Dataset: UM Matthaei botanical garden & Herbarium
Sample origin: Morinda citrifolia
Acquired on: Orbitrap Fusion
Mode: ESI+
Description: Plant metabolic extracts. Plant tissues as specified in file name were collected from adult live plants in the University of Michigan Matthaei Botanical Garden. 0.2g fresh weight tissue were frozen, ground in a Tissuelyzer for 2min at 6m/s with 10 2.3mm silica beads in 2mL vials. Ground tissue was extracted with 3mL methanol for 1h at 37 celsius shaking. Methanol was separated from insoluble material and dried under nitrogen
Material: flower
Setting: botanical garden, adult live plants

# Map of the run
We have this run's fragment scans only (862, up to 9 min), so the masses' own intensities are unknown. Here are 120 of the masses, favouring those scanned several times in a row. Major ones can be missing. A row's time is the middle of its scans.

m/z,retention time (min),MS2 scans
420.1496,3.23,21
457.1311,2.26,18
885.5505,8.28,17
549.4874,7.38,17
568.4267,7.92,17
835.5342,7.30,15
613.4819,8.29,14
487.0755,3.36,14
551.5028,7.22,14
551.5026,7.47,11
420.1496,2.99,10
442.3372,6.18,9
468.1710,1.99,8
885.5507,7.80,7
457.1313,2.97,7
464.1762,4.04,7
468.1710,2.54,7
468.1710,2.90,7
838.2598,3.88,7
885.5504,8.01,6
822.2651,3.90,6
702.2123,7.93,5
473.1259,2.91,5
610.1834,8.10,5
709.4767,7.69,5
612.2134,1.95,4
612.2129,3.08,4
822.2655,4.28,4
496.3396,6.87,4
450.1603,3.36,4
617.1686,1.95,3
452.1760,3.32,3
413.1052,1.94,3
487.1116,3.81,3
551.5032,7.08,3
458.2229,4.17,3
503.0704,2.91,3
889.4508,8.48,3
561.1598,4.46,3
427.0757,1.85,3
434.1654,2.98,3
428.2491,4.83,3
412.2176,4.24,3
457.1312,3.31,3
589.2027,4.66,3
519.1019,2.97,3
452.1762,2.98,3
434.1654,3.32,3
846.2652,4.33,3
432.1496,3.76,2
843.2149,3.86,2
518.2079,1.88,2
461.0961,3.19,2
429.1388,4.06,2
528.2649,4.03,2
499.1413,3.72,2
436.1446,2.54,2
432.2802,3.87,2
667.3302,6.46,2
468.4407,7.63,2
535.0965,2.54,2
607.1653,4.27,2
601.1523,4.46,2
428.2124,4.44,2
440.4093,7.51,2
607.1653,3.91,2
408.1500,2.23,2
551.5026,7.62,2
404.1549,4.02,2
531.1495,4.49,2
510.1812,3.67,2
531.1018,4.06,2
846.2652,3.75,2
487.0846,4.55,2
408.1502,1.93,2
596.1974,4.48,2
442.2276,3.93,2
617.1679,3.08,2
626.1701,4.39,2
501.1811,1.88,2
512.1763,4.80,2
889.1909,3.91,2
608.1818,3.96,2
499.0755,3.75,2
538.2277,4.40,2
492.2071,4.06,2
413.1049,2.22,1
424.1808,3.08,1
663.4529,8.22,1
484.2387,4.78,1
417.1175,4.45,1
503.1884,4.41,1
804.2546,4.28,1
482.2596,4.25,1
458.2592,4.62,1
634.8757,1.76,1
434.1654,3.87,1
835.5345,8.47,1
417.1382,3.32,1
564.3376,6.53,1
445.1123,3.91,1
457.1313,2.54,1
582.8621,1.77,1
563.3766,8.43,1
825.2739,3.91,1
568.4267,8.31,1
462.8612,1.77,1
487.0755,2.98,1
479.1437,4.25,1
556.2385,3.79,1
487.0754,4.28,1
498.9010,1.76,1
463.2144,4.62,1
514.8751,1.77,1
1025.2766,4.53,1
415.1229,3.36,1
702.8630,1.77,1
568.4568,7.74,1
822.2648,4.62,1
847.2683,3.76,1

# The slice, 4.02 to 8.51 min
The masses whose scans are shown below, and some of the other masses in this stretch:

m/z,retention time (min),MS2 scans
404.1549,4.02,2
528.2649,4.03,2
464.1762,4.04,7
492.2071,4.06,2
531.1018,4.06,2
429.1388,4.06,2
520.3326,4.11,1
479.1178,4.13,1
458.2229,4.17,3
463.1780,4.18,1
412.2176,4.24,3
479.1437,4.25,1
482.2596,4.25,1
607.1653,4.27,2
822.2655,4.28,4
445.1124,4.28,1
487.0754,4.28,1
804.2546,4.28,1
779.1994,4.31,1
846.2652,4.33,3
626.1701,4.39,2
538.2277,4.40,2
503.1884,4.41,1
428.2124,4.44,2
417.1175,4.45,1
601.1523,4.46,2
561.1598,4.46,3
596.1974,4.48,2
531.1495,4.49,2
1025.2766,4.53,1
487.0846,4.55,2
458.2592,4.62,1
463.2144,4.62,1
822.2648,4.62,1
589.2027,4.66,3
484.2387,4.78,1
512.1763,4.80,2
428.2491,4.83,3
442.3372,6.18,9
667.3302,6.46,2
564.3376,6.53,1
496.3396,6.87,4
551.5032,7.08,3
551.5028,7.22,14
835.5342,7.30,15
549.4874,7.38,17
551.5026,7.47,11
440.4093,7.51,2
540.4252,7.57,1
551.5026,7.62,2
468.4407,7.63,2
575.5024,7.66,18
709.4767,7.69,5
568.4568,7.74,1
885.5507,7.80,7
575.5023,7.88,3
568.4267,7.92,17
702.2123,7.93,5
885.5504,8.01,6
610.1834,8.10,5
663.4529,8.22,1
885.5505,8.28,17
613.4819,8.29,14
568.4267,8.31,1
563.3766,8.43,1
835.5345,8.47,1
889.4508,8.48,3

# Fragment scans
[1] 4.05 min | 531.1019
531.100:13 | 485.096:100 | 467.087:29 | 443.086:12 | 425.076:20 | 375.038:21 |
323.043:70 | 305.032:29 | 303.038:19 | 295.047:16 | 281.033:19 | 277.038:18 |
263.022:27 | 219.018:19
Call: Losses from the precursor: CH2O2 to 485.096, CH2O2 + H2O to 467.087. Formula: undetermined. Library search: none.

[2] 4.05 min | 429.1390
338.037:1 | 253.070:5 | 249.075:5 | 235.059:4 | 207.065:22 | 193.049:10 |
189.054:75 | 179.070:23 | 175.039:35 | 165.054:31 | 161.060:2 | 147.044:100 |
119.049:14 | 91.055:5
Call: [M+H-H2O]+ of Daphylloside (C19H26O12); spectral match. COC(=O)C1=COC(OC2OC(CO)C(O)C(O)C2O)C2C(COC(C)=O)=CC(O)C12 Isomers are not excluded. Compound class: Lipids and lipid-like molecules / Prenol lipids.
Peak formulas, by exact mass: 91.055 C7H7+; 119.049 C8H7O+; 147.044 C9H7O2+; 161.060 C10H9O2+; 165.054 C9H9O3+; 175.039 C10H7O3+; 179.070 C10H11O3+; 189.054 C11H9O3+; 193.049 C10H9O4+; 207.065 C11H11O4+; 235.059 C12H11O5+; 249.075 C13H13O5+; 253.070 C12H13O6+

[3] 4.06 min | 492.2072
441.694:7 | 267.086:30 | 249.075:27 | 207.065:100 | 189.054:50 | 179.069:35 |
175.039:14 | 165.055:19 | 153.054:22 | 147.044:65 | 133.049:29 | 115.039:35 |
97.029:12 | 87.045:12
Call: C21H34NO12+; most likely C21H30O12 as [M+NH4]+. No structure assigned. Confidence 0.97. Likely class: Prenol lipids.
Peak formulas, by exact mass: 87.045 C4H7O2+; 97.029 C5H5O2+; 115.039 C5H7O3+; 133.049 C5H9O4+; 147.044 C9H7O2+; 153.054 C8H9O3+; 165.055 C9H9O3+; 175.039 C10H7O3+; 179.069 C10H11O3+; 189.054 C11H9O3+; 207.065 C11H11O4+; 249.075 C13H13O5+; 267.086 C13H15O6+
Chance of each structure for C21H30O12 [M+NH4]+: CCCC(=O)OCC1=CC(O)C2C(C(=O)OC)=COC(OC3OC(CO)C(O)C(O)C3O)C12: 16%; something else: 84%

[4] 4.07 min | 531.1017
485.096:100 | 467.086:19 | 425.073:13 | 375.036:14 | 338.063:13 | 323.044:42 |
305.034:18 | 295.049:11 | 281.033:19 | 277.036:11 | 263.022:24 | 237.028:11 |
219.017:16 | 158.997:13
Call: Losses from the precursor: CH2O2 to 485.096, CH2O2 + H2O to 467.086. Formula: undetermined. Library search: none.

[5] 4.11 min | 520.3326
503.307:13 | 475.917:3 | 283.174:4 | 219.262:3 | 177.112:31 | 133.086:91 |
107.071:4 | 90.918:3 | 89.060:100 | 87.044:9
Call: Level 2: undecaethylene glycol | C22H46O12 | [M+NH4]+ | O(CCOCCOCCO)CCOCCOCCOCCOCCOCCOCCOCCO. Class: Organooxygen compounds.
Peak formulas, by exact mass: 87.044 C4H7O2+; 89.060 C4H9O2+; 133.086 C6H13O3+; 177.112 C8H17O4+; 503.307 C22H47O12+ loss of NH3

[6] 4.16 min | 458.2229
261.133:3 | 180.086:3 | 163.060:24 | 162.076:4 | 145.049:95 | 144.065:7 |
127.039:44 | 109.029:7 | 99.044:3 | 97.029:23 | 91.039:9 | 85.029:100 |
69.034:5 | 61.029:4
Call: C18H36NO12+; most likely C18H32O12 as [M+NH4]+. No structure assigned. Confidence 0.98.
Peak formulas, by exact mass: 69.034 C4H5O+; 85.029 C4H5O2+; 91.039 C3H7O3+; 97.029 C5H5O2+; 109.029 C6H5O2+; 127.039 C6H7O3+; 145.049 C6H9O4+; 163.060 C6H11O5+

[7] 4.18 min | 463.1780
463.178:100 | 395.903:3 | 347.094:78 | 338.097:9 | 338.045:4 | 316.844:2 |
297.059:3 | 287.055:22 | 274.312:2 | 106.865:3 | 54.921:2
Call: Appears at about the same time as scan 6, and together they fit one molecule, C18H32O12, as [M+NH4]+ there and [M+Na]+ here. So this ion is probably C18H32NaO12+.
Peak formulas, by exact mass: 347.094 C12H20NaO10+; 463.178 C18H32NaO12+ precursor

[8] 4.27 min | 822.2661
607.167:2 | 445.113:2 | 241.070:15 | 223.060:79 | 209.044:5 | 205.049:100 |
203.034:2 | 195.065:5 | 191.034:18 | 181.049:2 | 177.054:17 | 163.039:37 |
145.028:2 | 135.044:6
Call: C34H48NO22+; most likely C34H44O22 as [M+NH4]+. No structure assigned. Confidence 0.97.
Peak formulas, by exact mass: 135.044 C8H7O2+; 163.039 C9H7O3+; 177.054 C10H9O3+; 191.034 C10H7O4+; 195.065 C10H11O4+; 205.049 C11H9O4+; 209.044 C10H9O5+; 223.060 C11H11O5+; 241.070 C11H13O6+

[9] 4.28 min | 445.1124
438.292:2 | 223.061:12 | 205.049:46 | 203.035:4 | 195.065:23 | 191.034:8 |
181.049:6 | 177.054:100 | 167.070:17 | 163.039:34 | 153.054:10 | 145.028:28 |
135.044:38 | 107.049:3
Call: Ion formula C22H21O10+; adduct and structure open. Confidence 0.93.
Peak formulas, by exact mass: 135.044 C8H7O2+; 145.028 C9H5O2+; 153.054 C8H9O3+; 163.039 C9H7O3+; 167.070 C9H11O3+; 177.054 C10H9O3+; 181.049 C9H9O4+; 191.034 C10H7O4+; 195.065 C10H11O4+; 205.049 C11H9O4+; 223.061 C11H11O5+

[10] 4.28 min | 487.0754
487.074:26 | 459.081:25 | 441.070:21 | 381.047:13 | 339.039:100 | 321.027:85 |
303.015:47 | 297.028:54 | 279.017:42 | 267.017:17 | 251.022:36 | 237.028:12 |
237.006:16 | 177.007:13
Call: Losses from the precursor: CO to 459.081, CH2O2 to 441.070. Formula: undetermined. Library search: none.

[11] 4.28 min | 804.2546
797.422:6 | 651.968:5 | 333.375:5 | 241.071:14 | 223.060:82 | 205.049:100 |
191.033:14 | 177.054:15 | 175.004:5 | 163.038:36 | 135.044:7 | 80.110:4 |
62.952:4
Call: C34H46NO21+; most likely C34H42O21 as [M+NH4]+. No structure assigned. Confidence 0.98.
Peak formulas, by exact mass: 135.044 C8H7O2+; 163.038 C9H7O3+; 177.054 C10H9O3+; 191.033 C10H7O4+; 205.049 C11H9O4+; 223.060 C11H11O5+; 241.071 C11H13O6+

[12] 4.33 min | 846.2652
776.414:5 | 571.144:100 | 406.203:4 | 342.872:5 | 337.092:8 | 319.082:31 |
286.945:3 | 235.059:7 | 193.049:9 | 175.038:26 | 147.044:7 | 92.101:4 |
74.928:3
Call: Ion formula C36H48NO22+; adduct and structure open. Some main peaks are unassigned, so the spectrum may be mixed.

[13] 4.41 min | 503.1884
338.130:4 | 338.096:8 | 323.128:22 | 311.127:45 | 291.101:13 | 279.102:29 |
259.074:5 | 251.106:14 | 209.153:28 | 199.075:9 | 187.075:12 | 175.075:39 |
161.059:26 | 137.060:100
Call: Ion formula C26H31O10+; adduct and structure open. Confidence 1.00.
Peak formulas, by exact mass: 137.060 C8H9O2+; 161.059 C10H9O2+; 175.075 C11H11O2+; 187.075 C12H11O2+; 199.075 C13H11O2+; 209.153 C13H21O2+; 251.106 C17H15O2+; 279.102 C18H15O3+; 291.101 C19H15O3+; 311.127 C19H19O4+; 323.128 C20H19O4+

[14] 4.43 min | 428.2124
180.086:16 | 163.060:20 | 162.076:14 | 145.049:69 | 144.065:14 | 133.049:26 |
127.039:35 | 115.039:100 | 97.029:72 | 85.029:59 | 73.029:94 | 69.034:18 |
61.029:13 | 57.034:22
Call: C17H34NO11+; most likely C17H30O11 as [M+NH4]+. No structure assigned. Confidence 0.98.
Peak formulas, by exact mass: 57.034 C3H5O+; 61.029 C2H5O2+; 69.034 C4H5O+; 73.029 C3H5O2+; 85.029 C4H5O2+; 97.029 C5H5O2+; 115.039 C5H7O3+; 127.039 C6H7O3+; 133.049 C5H9O4+; 145.049 C6H9O4+; 162.076 C6H12NO4+; 163.060 C6H11O5+; 180.086 C6H14NO5+

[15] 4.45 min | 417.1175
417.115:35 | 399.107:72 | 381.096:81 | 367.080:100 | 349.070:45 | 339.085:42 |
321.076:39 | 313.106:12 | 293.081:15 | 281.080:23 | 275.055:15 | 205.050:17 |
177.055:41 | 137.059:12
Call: Ion formula C21H21O9+; adduct and structure open. Confidence 1.00.
Peak formulas, by exact mass: 137.059 C8H9O2+; 177.055 C10H9O3+; 205.050 C11H9O4+; 275.055 C14H11O6+; 281.080 C17H13O4+; 293.081 C18H13O4+; 313.106 C18H17O5+; 321.076 C19H13O5+; 339.085 C19H15O6+ loss of C2H6O3; 349.070 C20H13O6+; 367.080 C20H15O7+; 381.096 C21H17O7+ loss of 2 H2O; 399.107 C21H19O8+ loss of H2O; 417.115 C21H21O9+ precursor

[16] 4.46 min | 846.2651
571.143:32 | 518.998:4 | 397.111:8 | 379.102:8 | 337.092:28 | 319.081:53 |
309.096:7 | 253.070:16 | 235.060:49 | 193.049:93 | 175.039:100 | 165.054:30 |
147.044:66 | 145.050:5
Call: Tentatively CC(=O)OCC1=CC(O)C2C(C(=O)OC3C(OC4OC=C5C(=O)OC6C=C(COC(C)=O)C4C56)OC(CO)C(O)C3O)=COC(OC3OC(CO)C(O)C(O)C3O)C12 or a related isomer (C36H44O22, [M+NH4]+). Confidence 0.52.
Peak formulas, by exact mass: 145.050 C6H9O4+; 147.044 C9H7O2+; 165.054 C9H9O3+; 175.039 C10H7O3+; 193.049 C10H9O4+; 235.060 C12H11O5+; 253.070 C12H13O6+; 309.096 C15H17O7+; 319.081 C16H15O7+; 337.092 C16H17O8+; 379.102 C18H19O9+
Chance of each structure for C36H44O22 [M+NH4]+: CC(=O)OCC1=CC(O)C2C(C(=O)OC3C(OC4OC=C5C(=O)OC6C=C(COC(C)=O)C4C56)OC(CO)C(O)C3O)=COC(OC3OC(CO)C(O)C(O)C3O)C12: 38%; CC(=O)OCC1=CC(O)C2C(C(=O)OCC3OC(OC4OC=C5C(=O)OC6C=C(COC(C)=O)C4C56)C(O)C(O)C3O)=COC(OC3OC(CO)C(O)C(O)C3O)C12: 23%; something else: 39%

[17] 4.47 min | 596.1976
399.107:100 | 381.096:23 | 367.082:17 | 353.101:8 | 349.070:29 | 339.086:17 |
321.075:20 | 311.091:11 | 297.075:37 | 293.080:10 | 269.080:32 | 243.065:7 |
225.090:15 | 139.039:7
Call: C27H34NO14+; most likely C27H30O14 as [M+NH4]+. No structure assigned. Confidence 0.96.
Peak formulas, by exact mass: 139.039 C7H7O3+; 225.090 C15H13O2+; 243.065 C14H11O4+; 269.080 C16H13O4+; 293.080 C18H13O4+; 297.075 C17H13O5+; 311.091 C18H15O5+; 321.075 C19H13O5+; 339.086 C19H15O6+; 353.101 C20H17O6+; 399.107 C21H19O8+
Chance of each structure for C27H30O14 [M+NH4]+: Methoxygaertneroside, COC(=O)C1=COC(OC2OC(CO)C(O)C(O)C2O)C2C1C=CC21C=C(C(O)c2ccc(O)c(OC)c2)C(=O)O1: 43%; something else: 57%

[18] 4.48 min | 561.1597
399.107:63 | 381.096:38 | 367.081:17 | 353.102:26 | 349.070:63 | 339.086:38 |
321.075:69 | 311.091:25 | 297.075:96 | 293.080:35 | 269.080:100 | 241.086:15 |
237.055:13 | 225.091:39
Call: Ion formula C27H29O13+; adduct and structure open. Confidence 0.99.
Peak formulas, by exact mass: 225.091 C15H13O2+; 237.055 C15H9O3+; 241.086 C15H13O3+; 269.080 C16H13O4+; 293.080 C18H13O4+; 297.075 C17H13O5+; 311.091 C18H15O5+; 321.075 C19H13O5+; 339.086 C19H15O6+; 349.070 C20H13O6+; 353.102 C20H17O6+; 367.081 C20H15O7+; 381.096 C21H17O7+; 399.107 C21H19O8+

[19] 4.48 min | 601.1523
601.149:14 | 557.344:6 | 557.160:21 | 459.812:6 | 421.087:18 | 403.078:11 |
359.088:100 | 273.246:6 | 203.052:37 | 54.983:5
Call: Elutes with scan 17, and together they fit one molecule, C27H30O14, as [M+NH4]+ there and [M+Na]+ here. The ion is then C27H30NaO14+.
Peak formulas, by exact mass: 203.052 C6H12NaO6+; 359.088 C20H16NaO5+; 403.078 C21H16NaO7+; 601.149 C27H30NaO14+ precursor

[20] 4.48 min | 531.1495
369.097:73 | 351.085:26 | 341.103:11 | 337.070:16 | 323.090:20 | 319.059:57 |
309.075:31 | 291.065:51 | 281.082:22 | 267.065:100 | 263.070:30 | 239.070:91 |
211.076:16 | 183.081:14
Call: Ion formula C26H27O12+; adduct and structure open. Confidence 0.99.
Peak formulas, by exact mass: 183.081 C13H11O+; 211.076 C14H11O2+; 239.070 C15H11O3+; 263.070 C17H11O3+; 267.065 C16H11O4+; 281.082 C17H13O4+; 291.065 C18H11O4+; 309.075 C18H13O5+; 319.059 C19H11O5+; 323.090 C19H15O5+; 337.070 C19H13O6+; 351.085 C20H15O6+; 369.097 C20H17O7+
Chance of each structure: COC(=O)C1=COC(OC2OC(CO)C(O)C(O)C2O)C2C1C=CC21OC(=O)C(=Cc2ccc(O)cc2)C1O as [M+H-H2O]+: 20%; COC(=O)C1=COC(OC2OC(CO)C(O)C(O)C2O)C2C1C=CC21C=C(C(=O)c2ccccc2)C(=O)O1 as [M+H]+ (in silico): 12%; something else: 68%

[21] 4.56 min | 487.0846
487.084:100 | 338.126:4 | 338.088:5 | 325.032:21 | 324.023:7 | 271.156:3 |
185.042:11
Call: Tentatively Hyperoside, O=c1c(OC2OC(CO)C(O)C(O)C2O)c(-c2ccc(O)c(O)c2)oc2cc(O)cc(O)c12 or a related isomer (C21H20O12, [M+Na]+). Confidence 0.63. Likely class: Flavonoids.
Peak formulas, by exact mass: 185.042 C6H10NaO5+; 325.032 C15H10NaO7+; 487.084 C21H20NaO12+ precursor

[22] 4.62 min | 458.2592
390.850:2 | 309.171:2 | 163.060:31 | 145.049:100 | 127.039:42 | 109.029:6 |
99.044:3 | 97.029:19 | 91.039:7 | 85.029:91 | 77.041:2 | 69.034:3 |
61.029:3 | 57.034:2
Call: C19H40NO11+; most likely C19H36O11 as [M+NH4]+. No structure assigned. Confidence 0.98. Likely class: Fatty Acyls.
Peak formulas, by exact mass: 85.029 C4H5O2+; 91.039 C3H7O3+; 97.029 C5H5O2+; 109.029 C6H5O2+; 127.039 C6H7O3+; 145.049 C6H9O4+; 163.060 C6H11O5+

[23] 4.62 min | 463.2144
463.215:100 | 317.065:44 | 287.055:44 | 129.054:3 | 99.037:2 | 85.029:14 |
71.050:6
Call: Appears at about the same time as scan 22, and together they fit one molecule, C19H36O11, as [M+NH4]+ there and [M+Na]+ here. So this ion is probably C19H36NaO11+.

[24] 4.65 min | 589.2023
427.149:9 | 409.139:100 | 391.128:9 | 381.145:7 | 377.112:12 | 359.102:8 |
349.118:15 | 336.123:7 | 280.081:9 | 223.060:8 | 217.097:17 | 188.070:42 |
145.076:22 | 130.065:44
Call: C28H33N2O12+; most likely C28H32N2O12 as [M+H]+. No structure assigned. Confidence 0.99.
Peak formulas, by exact mass: 130.065 C9H8N+; 145.076 C9H9N2+; 188.070 C11H10NO2+; 217.097 C12H13N2O2+; 223.060 C11H11O5+; 280.081 C13H14NO6+; 336.123 C20H18NO4+; 349.118 C20H17N2O4+; 377.112 C21H17N2O5+; 381.145 C21H21N2O5+; 391.128 C22H19N2O5+; 409.139 C22H21N2O6+; 427.149 C22H23N2O7+

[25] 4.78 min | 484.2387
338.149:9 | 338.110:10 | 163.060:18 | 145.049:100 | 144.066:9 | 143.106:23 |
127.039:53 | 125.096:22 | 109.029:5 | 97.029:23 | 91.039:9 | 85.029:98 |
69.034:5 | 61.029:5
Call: C20H38NO12+; most likely C20H34O12 as [M+NH4]+. No structure assigned. Confidence 0.99. Likely class: Fatty Acyls.
Peak formulas, by exact mass: 61.029 C2H5O2+; 69.034 C4H5O+; 85.029 C4H5O2+; 91.039 C3H7O3+; 97.029 C5H5O2+; 109.029 C6H5O2+; 125.096 C8H13O+; 127.039 C6H7O3+; 143.106 C8H15O2+; 145.049 C6H9O4+; 163.060 C6H11O5+
Chance of each structure for C20H34O12 [M+NH4]+: CCCCCC=CC(=O)OC1OC(CO)C(O)C(O)C1OC1OC(CO)C(O)C(O)C1O (in silico): 11%; CCC=CCCCC(=O)OC1OC(COC2OC(CO)C(O)C(O)C2O)C(O)C(O)C1O (in silico): 6%; CC(C)C1C=CC(C)(OC2OC(CO)C(OC3OC(CO)C(O)C(O)C3O)C(O)C2O)O1: 4%; something else: 79%

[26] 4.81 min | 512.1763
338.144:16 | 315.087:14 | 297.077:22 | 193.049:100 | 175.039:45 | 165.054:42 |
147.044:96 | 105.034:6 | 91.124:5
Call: Tentatively O=C(O)C1=COC(OC2OC(CO)C(O)C(O)C2O)C2C(COC(=O)c3ccccc3)=CCC12O or a related isomer (C23H26O12, [M+NH4]+). Confidence 0.51. Likely class: Prenol lipids.
Peak formulas, by exact mass: 105.034 C7H5O+; 147.044 C9H7O2+; 165.054 C9H9O3+; 175.039 C10H7O3+; 193.049 C10H9O4+; 315.087 C17H15O6+; 338.144 C13H24NO9+
Chance of each structure for C23H26O12 [M+NH4]+: O=C(O)C1=COC(OC2OC(CO)C(O)C(O)C2O)C2C(COC(=O)c3ccccc3)=CCC12O: 20%; O=C(O)C1=COC(OC2OC(CO)C(O)C(O)C2O)C2C(COC(=O)c3ccccc3)=CC(O)C12: 18%; something else: 62%

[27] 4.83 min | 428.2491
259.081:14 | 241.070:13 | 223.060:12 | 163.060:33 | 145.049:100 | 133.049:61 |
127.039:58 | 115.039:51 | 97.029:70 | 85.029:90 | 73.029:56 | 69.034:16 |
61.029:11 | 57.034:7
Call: C18H38NO10+; most likely C18H34O10 as [M+NH4]+. No structure assigned. Confidence 0.97. Likely class: Fatty Acyls.
Peak formulas, by exact mass: 57.034 C3H5O+; 61.029 C2H5O2+; 69.034 C4H5O+; 73.029 C3H5O2+; 85.029 C4H5O2+; 97.029 C5H5O2+; 115.039 C5H7O3+; 127.039 C6H7O3+; 133.049 C5H9O4+; 145.049 C6H9O4+; 163.060 C6H11O5+; 223.060 C11H11O5+

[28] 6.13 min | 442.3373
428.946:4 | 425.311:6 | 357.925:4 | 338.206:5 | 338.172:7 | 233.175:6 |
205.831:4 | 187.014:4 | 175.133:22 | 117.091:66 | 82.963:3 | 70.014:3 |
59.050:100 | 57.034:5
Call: [M+NH4]+ of C21H44O8, probably PPG (7), CC(O)COC(C)COC(C)COC(C)COC(C)COC(C)COC(C)CO. Confidence 0.85. Likely class: Organooxygen compounds.
Peak formulas, by exact mass: 57.034 C3H5O+; 59.050 C3H7O+; 117.091 C6H13O2+; 175.133 C9H19O3+; 233.175 C12H25O4+; 425.311 C21H45O8+ loss of NH3
Chance of each structure for C21H44O8 [M+NH4]+: PPG (7), CC(O)COC(C)COC(C)COC(C)COC(C)COC(C)COC(C)CO: 85%; CC(O)COCC(C)OCC(C)OCC(C)OCC(C)OCC(C)OCC(C)O: 3%; something else: 12%

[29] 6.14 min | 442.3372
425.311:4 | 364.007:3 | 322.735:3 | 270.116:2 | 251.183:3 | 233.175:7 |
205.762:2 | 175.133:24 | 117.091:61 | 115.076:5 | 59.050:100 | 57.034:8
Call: [M+NH4]+ of C21H44O8, probably PPG (7), CC(O)COC(C)COC(C)COC(C)COC(C)COC(C)COC(C)CO. Confidence 0.86. Likely class: Organooxygen compounds.
Peak formulas, by exact mass: 57.034 C3H5O+; 59.050 C3H7O+; 115.076 C6H11O2+; 117.091 C6H13O2+; 175.133 C9H19O3+; 233.175 C12H25O4+; 425.311 C21H45O8+ loss of NH3
Chance of each structure for C21H44O8 [M+NH4]+: PPG (7), CC(O)COC(C)COC(C)COC(C)COC(C)COC(C)COC(C)CO: 86%; CC(O)COCC(C)OCC(C)OCC(C)OCC(C)OCC(C)OCC(C)O: 3%; something else: 11%

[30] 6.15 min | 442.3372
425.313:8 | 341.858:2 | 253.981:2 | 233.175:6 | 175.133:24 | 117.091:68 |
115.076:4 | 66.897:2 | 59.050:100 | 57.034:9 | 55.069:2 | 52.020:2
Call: [M+NH4]+ of C21H44O8, probably PPG (7), CC(O)COC(C)COC(C)COC(C)COC(C)COC(C)COC(C)CO. Confidence 0.86. Likely class: Organooxygen compounds.
Peak formulas, by exact mass: 57.034 C3H5O+; 59.050 C3H7O+; 115.076 C6H11O2+; 117.091 C6H13O2+; 175.133 C9H19O3+; 233.175 C12H25O4+
Chance of each structure for C21H44O8 [M+NH4]+: PPG (7), CC(O)COC(C)COC(C)COC(C)COC(C)COC(C)COC(C)CO: 86%; CC(O)COCC(C)OCC(C)OCC(C)OCC(C)OCC(C)OCC(C)O: 3%; something else: 11%

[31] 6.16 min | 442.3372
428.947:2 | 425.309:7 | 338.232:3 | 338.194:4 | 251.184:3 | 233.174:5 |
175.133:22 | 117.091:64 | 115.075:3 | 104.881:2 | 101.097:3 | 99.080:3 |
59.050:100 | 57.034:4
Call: [M+NH4]+ of C21H44O8, probably PPG (7), CC(O)COC(C)COC(C)COC(C)COC(C)COC(C)COC(C)CO. Confidence 0.86. Likely class: Organooxygen compounds.
Peak formulas, by exact mass: 57.034 C3H5O+; 59.050 C3H7O+; 117.091 C6H13O2+; 175.133 C9H19O3+; 233.174 C12H25O4+; 425.309 C21H45O8+ loss of NH3
Chance of each structure for C21H44O8 [M+NH4]+: PPG (7), CC(O)COC(C)COC(C)COC(C)COC(C)COC(C)COC(C)CO: 86%; CC(O)COCC(C)OCC(C)OCC(C)OCC(C)OCC(C)OCC(C)O: 3%; something else: 11%

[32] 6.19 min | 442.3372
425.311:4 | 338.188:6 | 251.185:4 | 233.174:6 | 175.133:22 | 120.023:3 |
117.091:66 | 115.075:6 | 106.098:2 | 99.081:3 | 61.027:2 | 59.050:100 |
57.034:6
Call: [M+NH4]+ of C21H44O8, probably PPG (7), CC(O)COC(C)COC(C)COC(C)COC(C)COC(C)COC(C)CO. Confidence 0.86. Likely class: Organooxygen compounds.
Peak formulas, by exact mass: 57.034 C3H5O+; 59.050 C3H7O+; 115.075 C6H11O2+; 117.091 C6H13O2+; 175.133 C9H19O3+; 233.174 C12H25O4+; 425.311 C21H45O8+ loss of NH3
Chance of each structure for C21H44O8 [M+NH4]+: PPG (7), CC(O)COC(C)COC(C)COC(C)COC(C)COC(C)COC(C)CO: 86%; CC(O)COCC(C)OCC(C)OCC(C)OCC(C)OCC(C)OCC(C)O: 3%; something else: 11%

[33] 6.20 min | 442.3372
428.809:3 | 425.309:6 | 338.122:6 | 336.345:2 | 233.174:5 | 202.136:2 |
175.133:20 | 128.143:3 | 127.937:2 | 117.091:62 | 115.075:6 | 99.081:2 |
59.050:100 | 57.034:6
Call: [M+NH4]+ of C21H44O8, probably PPG (7), CC(O)COC(C)COC(C)COC(C)COC(C)COC(C)COC(C)CO. Confidence 0.86. Likely class: Organooxygen compounds.
Peak formulas, by exact mass: 57.034 C3H5O+; 59.050 C3H7O+; 115.075 C6H11O2+; 117.091 C6H13O2+; 175.133 C9H19O3+; 233.174 C12H25O4+
Chance of each structure for C21H44O8 [M+NH4]+: PPG (7), CC(O)COC(C)COC(C)COC(C)COC(C)COC(C)COC(C)CO: 86%; CC(O)COCC(C)OCC(C)OCC(C)OCC(C)OCC(C)OCC(C)O: 3%; something else: 11%

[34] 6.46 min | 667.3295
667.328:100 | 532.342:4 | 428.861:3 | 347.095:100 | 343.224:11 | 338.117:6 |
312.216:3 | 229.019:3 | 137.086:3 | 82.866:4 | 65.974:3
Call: Ion formula C32H52NaO13+; adduct and structure open. Confidence 0.96.
Peak formulas, by exact mass: 343.224 C20H32NaO3+; 347.095 C12H20NaO10+; 667.328 C32H52NaO13+ precursor

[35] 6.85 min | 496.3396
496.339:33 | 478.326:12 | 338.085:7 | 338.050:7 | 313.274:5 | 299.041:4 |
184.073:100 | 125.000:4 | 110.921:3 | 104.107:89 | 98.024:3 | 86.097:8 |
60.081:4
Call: [M+H]+ of LPC 16:0, C24H50NO7P (rule-based lipid annotation).
Peak formulas, by exact mass: 60.081 C3H10N+; 86.097 C5H12N+; 104.107 C5H14NO+; 125.000 C2H6O4P+; 184.073 C5H15NO4P+; 313.274 C19H37O3+; 496.339 C24H51NO7P+ precursor

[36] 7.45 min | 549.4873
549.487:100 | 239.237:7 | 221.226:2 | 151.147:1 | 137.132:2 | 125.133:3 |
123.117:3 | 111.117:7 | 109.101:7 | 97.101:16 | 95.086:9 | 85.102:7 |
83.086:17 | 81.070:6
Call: Ion formula C35H65O4+; adduct and structure open. Confidence 0.99.
Peak formulas, by exact mass: 81.070 C6H9+; 83.086 C6H11+; 85.102 C6H13+; 95.086 C7H11+; 97.101 C7H13+; 109.101 C8H13+; 111.117 C8H15+; 123.117 C9H15+; 125.133 C9H17+; 137.132 C10H17+; 221.226 C16H29+; 239.237 C16H31O+; 549.487 C35H65O4+ precursor

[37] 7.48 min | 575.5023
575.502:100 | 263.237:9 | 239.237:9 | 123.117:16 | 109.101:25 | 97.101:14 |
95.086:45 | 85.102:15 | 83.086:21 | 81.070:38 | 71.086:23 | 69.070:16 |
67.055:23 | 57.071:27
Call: C37H67O4+; most likely C37H68O5 as [M+H-H2O]+. No structure assigned. Confidence 0.95. Likely class: Glycerolipids.
Peak formulas, by exact mass: 57.071 C4H9+; 67.055 C5H7+; 69.070 C5H9+; 71.086 C5H11+; 81.070 C6H9+; 83.086 C6H11+; 85.102 C6H13+; 95.086 C7H11+; 97.101 C7H13+; 109.101 C8H13+; 123.117 C9H15+; 239.237 C16H31O+; 263.237 C18H31O+; 575.502 C37H67O4+ precursor

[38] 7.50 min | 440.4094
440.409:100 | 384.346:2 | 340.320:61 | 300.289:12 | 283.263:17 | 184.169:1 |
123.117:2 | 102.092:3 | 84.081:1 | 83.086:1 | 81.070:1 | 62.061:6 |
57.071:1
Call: C27H54NO3+; most likely C27H53NO3 as [M+H]+. No structure assigned. Confidence 0.97. Likely class: Fatty Acyls.
Peak formulas, by exact mass: 62.061 C2H8NO+; 102.092 C5H12NO+; 283.263 C18H35O2+; 300.289 C18H38NO2+; 340.320 C21H42NO2+; 440.409 C27H54NO3+ precursor
Chance of each structure for C27H53NO3 [M+H]+: CCCCCCCCCCCCCCCC(=O)OCCN1C(C)(C)CC(O)CC1(C)C (in silico): 20%; something else: 80%

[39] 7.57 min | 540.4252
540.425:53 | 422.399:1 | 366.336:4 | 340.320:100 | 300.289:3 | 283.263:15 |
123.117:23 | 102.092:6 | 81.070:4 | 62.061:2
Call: Ion formula C31H58NO6+; adduct and structure open. Confidence 0.99. Likely class: Fatty Acyls.
Peak formulas, by exact mass: 102.092 C5H12NO+; 123.117 C9H15+; 283.263 C18H35O2+; 340.320 C21H42NO2+; 366.336 C23H44NO2+; 540.425 C31H58NO6+ precursor

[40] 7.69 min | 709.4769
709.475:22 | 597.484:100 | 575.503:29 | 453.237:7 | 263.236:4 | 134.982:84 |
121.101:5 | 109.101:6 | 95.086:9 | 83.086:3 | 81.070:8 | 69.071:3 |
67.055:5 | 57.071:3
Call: C38H71NaO8P+; most likely C38H71O8P as [M+Na]+. No structure assigned. Confidence 0.97. Likely class: Glycerophospholipids.
Peak formulas, by exact mass: 67.055 C5H7+; 81.070 C6H9+; 95.086 C7H11+; 109.101 C8H13+; 121.101 C9H13+; 134.982 CH5NaO4P+; 453.237 C22H39NaO6P+; 709.475 C38H71NaO8P+ precursor

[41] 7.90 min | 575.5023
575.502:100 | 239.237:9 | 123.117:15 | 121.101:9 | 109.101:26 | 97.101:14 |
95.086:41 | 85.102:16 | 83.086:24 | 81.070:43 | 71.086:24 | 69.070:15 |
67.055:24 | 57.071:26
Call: C37H67O4+; most likely C37H68O5 as [M+H-H2O]+. No structure assigned. Confidence 0.95. Likely class: Glycerolipids.
Peak formulas, by exact mass: 57.071 C4H9+; 67.055 C5H7+; 69.070 C5H9+; 71.086 C5H11+; 81.070 C6H9+; 83.086 C6H11+; 85.102 C6H13+; 95.086 C7H11+; 97.101 C7H13+; 109.101 C8H13+; 121.101 C9H13+; 123.117 C9H15+; 239.237 C16H31O+; 575.502 C37H67O4+ precursor

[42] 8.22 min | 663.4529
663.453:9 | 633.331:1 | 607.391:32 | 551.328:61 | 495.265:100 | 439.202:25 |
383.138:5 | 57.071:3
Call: [M+H]+ of Tris(2,4-di-tert-butylphenyl)phosphate (C42H63O4P); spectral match. CC(C)(C)c1cc(C(C)(C)C)ccc1OP(=O)(Oc1ccc(C(C)(C)C)cc1C(C)(C)C)Oc1ccc(C(C)(C)C)cc1C(C)(C)C. Compound class: Organic acids and derivatives > Organic phosphoric acids and derivatives.
Peak formulas, by exact mass: 439.202 C26H32O4P+; 495.265 C30H40O4P+; 551.328 C34H48O4P+; 607.391 C38H56O4P+ loss of C4H8; 663.453 C42H64O4P+ precursor

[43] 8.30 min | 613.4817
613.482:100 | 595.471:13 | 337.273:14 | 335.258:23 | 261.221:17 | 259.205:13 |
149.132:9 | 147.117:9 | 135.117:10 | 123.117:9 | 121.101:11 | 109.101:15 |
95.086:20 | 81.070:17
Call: C39H65O5+; most likely C39H64O5 as [M+H]+. No structure assigned. Confidence 0.98. Likely class: Glycerolipids.
Peak formulas, by exact mass: 81.070 C6H9+; 95.086 C7H11+; 109.101 C8H13+; 121.101 C9H13+; 123.117 C9H15+; 135.117 C10H15+; 147.117 C11H15+; 149.132 C11H17+; 259.205 C18H27O+; 261.221 C18H29O+; 335.258 C21H35O3+; 337.273 C21H37O3+; 595.471 C39H63O4+ loss of H2O; 613.482 C39H65O5+ precursor

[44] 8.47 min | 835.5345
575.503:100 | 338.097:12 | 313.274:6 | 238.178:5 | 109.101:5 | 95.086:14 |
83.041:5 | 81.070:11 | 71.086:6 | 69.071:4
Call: C43H80O13P+; most likely C43H79O13P as [M+H]+. No structure assigned. Confidence 0.94. Likely class: Glycerophospholipids.
Peak formulas, by exact mass: 69.071 C5H9+; 71.086 C5H11+; 81.070 C6H9+; 95.086 C7H11+; 109.101 C8H13+; 313.274 C19H37O3+; 575.503 C37H67O4+

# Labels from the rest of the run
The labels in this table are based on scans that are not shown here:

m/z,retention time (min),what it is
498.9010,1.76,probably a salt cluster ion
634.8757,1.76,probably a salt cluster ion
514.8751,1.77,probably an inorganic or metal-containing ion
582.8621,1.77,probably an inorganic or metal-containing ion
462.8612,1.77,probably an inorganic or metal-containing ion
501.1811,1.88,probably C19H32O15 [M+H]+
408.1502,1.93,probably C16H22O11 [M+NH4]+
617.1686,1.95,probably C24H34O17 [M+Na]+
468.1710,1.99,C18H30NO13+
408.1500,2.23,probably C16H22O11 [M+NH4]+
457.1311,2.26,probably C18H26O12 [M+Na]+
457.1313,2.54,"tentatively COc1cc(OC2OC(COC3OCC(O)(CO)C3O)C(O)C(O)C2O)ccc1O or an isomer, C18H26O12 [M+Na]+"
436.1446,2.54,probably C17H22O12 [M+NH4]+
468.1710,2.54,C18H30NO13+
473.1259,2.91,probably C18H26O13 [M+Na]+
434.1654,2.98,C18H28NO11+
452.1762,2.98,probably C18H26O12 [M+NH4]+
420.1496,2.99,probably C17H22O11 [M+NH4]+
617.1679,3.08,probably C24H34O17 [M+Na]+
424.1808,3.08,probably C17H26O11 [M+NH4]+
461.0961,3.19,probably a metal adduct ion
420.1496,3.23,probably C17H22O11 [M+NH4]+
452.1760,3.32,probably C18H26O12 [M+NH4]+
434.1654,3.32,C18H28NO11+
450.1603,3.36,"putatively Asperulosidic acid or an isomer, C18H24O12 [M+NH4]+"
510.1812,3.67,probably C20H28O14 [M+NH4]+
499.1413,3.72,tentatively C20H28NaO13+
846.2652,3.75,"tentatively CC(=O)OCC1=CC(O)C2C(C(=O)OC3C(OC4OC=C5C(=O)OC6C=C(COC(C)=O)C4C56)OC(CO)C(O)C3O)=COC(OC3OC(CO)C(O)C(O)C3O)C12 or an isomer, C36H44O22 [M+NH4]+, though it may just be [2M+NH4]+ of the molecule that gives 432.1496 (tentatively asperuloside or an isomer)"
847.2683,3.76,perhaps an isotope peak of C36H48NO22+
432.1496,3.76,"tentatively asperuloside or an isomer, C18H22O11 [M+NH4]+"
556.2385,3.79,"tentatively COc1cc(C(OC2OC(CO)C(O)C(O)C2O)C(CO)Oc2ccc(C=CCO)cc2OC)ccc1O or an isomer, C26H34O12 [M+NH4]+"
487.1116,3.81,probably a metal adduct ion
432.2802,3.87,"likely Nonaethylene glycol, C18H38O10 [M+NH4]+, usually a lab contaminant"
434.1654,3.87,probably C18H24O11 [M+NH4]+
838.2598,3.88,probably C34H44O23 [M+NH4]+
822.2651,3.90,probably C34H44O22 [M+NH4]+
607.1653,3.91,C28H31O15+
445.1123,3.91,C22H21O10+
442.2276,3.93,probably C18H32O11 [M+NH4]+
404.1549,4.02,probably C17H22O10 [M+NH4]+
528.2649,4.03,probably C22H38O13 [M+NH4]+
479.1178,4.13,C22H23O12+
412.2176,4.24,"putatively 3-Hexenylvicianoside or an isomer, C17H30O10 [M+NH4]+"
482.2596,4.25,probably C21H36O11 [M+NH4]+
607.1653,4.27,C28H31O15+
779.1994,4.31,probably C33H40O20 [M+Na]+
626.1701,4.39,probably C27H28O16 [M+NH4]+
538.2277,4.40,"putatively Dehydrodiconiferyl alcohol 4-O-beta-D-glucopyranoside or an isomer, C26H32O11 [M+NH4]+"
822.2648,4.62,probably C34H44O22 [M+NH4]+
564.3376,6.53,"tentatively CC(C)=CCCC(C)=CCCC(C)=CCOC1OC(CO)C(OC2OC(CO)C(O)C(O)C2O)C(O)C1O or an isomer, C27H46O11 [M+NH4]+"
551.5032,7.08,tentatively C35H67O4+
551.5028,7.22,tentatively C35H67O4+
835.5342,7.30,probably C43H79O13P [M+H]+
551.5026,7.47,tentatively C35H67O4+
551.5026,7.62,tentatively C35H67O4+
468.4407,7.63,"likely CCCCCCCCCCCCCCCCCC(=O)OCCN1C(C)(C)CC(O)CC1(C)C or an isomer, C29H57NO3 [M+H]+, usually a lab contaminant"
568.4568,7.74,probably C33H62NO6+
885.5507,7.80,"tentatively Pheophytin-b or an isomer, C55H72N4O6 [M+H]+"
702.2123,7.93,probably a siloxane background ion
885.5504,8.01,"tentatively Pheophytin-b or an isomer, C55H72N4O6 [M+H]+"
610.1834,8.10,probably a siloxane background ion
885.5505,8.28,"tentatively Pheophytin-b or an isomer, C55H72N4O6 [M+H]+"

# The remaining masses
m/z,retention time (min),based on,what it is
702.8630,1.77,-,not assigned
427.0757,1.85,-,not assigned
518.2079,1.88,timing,probably [M+NH4]+ of the molecule that gives 501.1811 (C19H32O15)
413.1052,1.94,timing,probably [M+Na]+ of the molecule that gives 408.1502 (C16H22O11)
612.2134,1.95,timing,probably [M+NH4]+ of the molecule that gives 617.1686 (C24H34O17)
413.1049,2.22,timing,probably [M+Na]+ of the molecule that gives 408.1500 (C16H22O11)
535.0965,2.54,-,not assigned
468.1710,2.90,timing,probably [M+NH4]+ of the molecule that gives 473.1259 (C18H26O13)
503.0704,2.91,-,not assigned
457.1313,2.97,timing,probably [M+Na]+ of the molecule that gives 452.1762 (C18H26O12)
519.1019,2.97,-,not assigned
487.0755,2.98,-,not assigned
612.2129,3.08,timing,probably [M+NH4]+ of the molecule that gives 617.1679 (C24H34O17)
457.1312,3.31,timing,probably [M+Na]+ of the molecule that gives 452.1760 (C18H26O12)
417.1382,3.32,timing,probably [M+H-H2O]+ of the molecule that gives 452.1760 (C18H26O12)
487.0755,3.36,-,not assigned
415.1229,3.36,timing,probably [M+H-H2O]+ of the molecule that gives 450.1603 (putatively Asperulosidic acid or an isomer)
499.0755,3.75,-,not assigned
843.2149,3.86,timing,probably [M+Na]+ of the molecule that gives 838.2598 (C34H44O23)
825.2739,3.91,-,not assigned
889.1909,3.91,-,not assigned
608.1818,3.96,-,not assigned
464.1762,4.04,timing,probably [M+NH4]+ of the molecule that gives 429.1388 (putatively Daphylloside or an isomer)
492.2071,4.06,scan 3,probably C21H30O12 [M+NH4]+
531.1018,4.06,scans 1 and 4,not assigned
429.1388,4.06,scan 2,"putatively Daphylloside or an isomer, C19H26O12 [M+H-H2O]+"
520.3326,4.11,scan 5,"putatively undecaethylene glycol, C22H46O12 [M+NH4]+, usually a lab contaminant"
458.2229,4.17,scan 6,probably C18H32O12 [M+NH4]+
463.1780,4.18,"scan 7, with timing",probably [M+Na]+ of the molecule that gives 458.2229 (C18H32O12)
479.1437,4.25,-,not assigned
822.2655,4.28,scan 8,probably C34H44O22 [M+NH4]+
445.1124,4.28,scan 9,C22H21O10+
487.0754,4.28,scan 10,not assigned
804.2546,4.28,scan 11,probably C34H42O21 [M+NH4]+
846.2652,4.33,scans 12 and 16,"tentatively CC(=O)OCC1=CC(O)C2C(C(=O)OC3C(OC4OC=C5C(=O)OC6C=C(COC(C)=O)C4C56)OC(CO)C(O)C3O)=COC(OC3OC(CO)C(O)C(O)C3O)C12 or an isomer, C36H44O22 [M+NH4]+"
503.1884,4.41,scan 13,C26H31O10+
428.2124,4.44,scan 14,probably C17H30O11 [M+NH4]+
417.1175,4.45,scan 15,C21H21O9+
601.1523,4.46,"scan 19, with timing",probably [M+Na]+ of the molecule that gives 596.1974 (C27H30O14)
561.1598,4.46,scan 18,C27H29O13+
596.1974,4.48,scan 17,probably C27H30O14 [M+NH4]+
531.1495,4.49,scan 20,C26H27O12+
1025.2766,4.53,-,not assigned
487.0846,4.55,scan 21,"tentatively Hyperoside or an isomer, C21H20O12 [M+Na]+"
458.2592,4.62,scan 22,probably C19H36O11 [M+NH4]+
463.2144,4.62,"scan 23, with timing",probably [M+Na]+ of the molecule that gives 458.2592 (C19H36O11)
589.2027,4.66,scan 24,probably C28H32N2O12 [M+H]+
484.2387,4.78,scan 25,probably C20H34O12 [M+NH4]+
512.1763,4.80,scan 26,"tentatively O=C(O)C1=COC(OC2OC(CO)C(O)C(O)C2O)C2C(COC(=O)c3ccccc3)=CCC12O or an isomer, C23H26O12 [M+NH4]+"
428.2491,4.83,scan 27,probably C18H34O10 [M+NH4]+
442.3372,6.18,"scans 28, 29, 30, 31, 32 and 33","likely PPG (7), C21H44O8 [M+NH4]+, usually a lab contaminant"
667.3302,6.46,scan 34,C32H52NaO13+
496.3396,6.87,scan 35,"LPC 16:0, C24H50NO7P [M+H]+"
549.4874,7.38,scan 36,C35H65O4+
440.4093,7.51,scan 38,probably C27H53NO3 [M+H]+
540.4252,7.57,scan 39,C31H58NO6+
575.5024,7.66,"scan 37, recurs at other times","probably C37H68O5 [M+H-H2O]+ (perhaps background, or a peak's tail)"
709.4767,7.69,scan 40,probably C38H71O8P [M+Na]+
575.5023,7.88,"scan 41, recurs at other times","probably C37H68O5 [M+H-H2O]+ (perhaps background, or a peak's tail)"
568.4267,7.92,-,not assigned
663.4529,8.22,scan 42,"putatively Tris(2,4-di-tert-butylphenyl)phosphate, C42H63O4P [M+H]+, usually a lab contaminant"
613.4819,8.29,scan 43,probably C39H64O5 [M+H]+
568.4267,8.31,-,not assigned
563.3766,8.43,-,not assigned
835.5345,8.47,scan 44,probably C43H79O13P [M+H]+
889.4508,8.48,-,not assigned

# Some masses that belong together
- At 1.88 min, 2 masses probably come from one molecule, C19H32O15: 501.1811 [M+H]+ and 518.2079 [M+NH4]+.
- At 1.93 min, 2 masses probably come from one molecule, C16H22O11: 408.1502 [M+NH4]+ and 413.1052 [M+Na]+.
- At 1.95 min, 2 masses probably come from one molecule, C24H34O17: 617.1686 [M+Na]+ and 612.2134 [M+NH4]+.
- At 2.23 min, 2 masses probably come from one molecule, C16H22O11: 408.1500 [M+NH4]+ and 413.1049 [M+Na]+.
- At 2.91 min, 2 masses probably come from one molecule, C18H26O13: 473.1259 [M+Na]+ and 468.1710 [M+NH4]+.
- At 2.98 min, 2 masses probably come from one molecule, C18H26O12: 452.1762 [M+NH4]+ and 457.1313 [M+Na]+.
- At 3.08 min, 2 masses probably come from one molecule, C24H34O17: 617.1679 [M+Na]+ and 612.2129 [M+NH4]+.
- At 3.32 min, 3 masses probably come from one molecule, C18H26O12: 452.1760 [M+NH4]+, 457.1312 [M+Na]+ and 417.1382 [M+H-H2O]+.
- At 3.36 min, 2 masses probably come from one molecule, putatively Asperulosidic acid or an isomer (C18H24O12): 450.1603 [M+NH4]+ and 415.1229 [M+H-H2O]+.
- At 3.88 min, 2 masses probably come from one molecule, C34H44O23: 838.2598 [M+NH4]+ and 843.2149 [M+Na]+.
- At 4.06 min, 2 masses probably come from one molecule, putatively Daphylloside or an isomer (C19H26O12): 429.1388 [M+H-H2O]+ and 464.1762 [M+NH4]+.
- At 4.17 min, 2 masses probably come from one molecule, C18H32O12: 458.2229 [M+NH4]+ and 463.1780 [M+Na]+.
- At 4.48 min, 2 masses probably come from one molecule, C27H30O14: 596.1974 [M+NH4]+ and 601.1523 [M+Na]+.
- At 4.62 min, 2 masses probably come from one molecule, C19H36O11: 458.2592 [M+NH4]+ and 463.2144 [M+Na]+.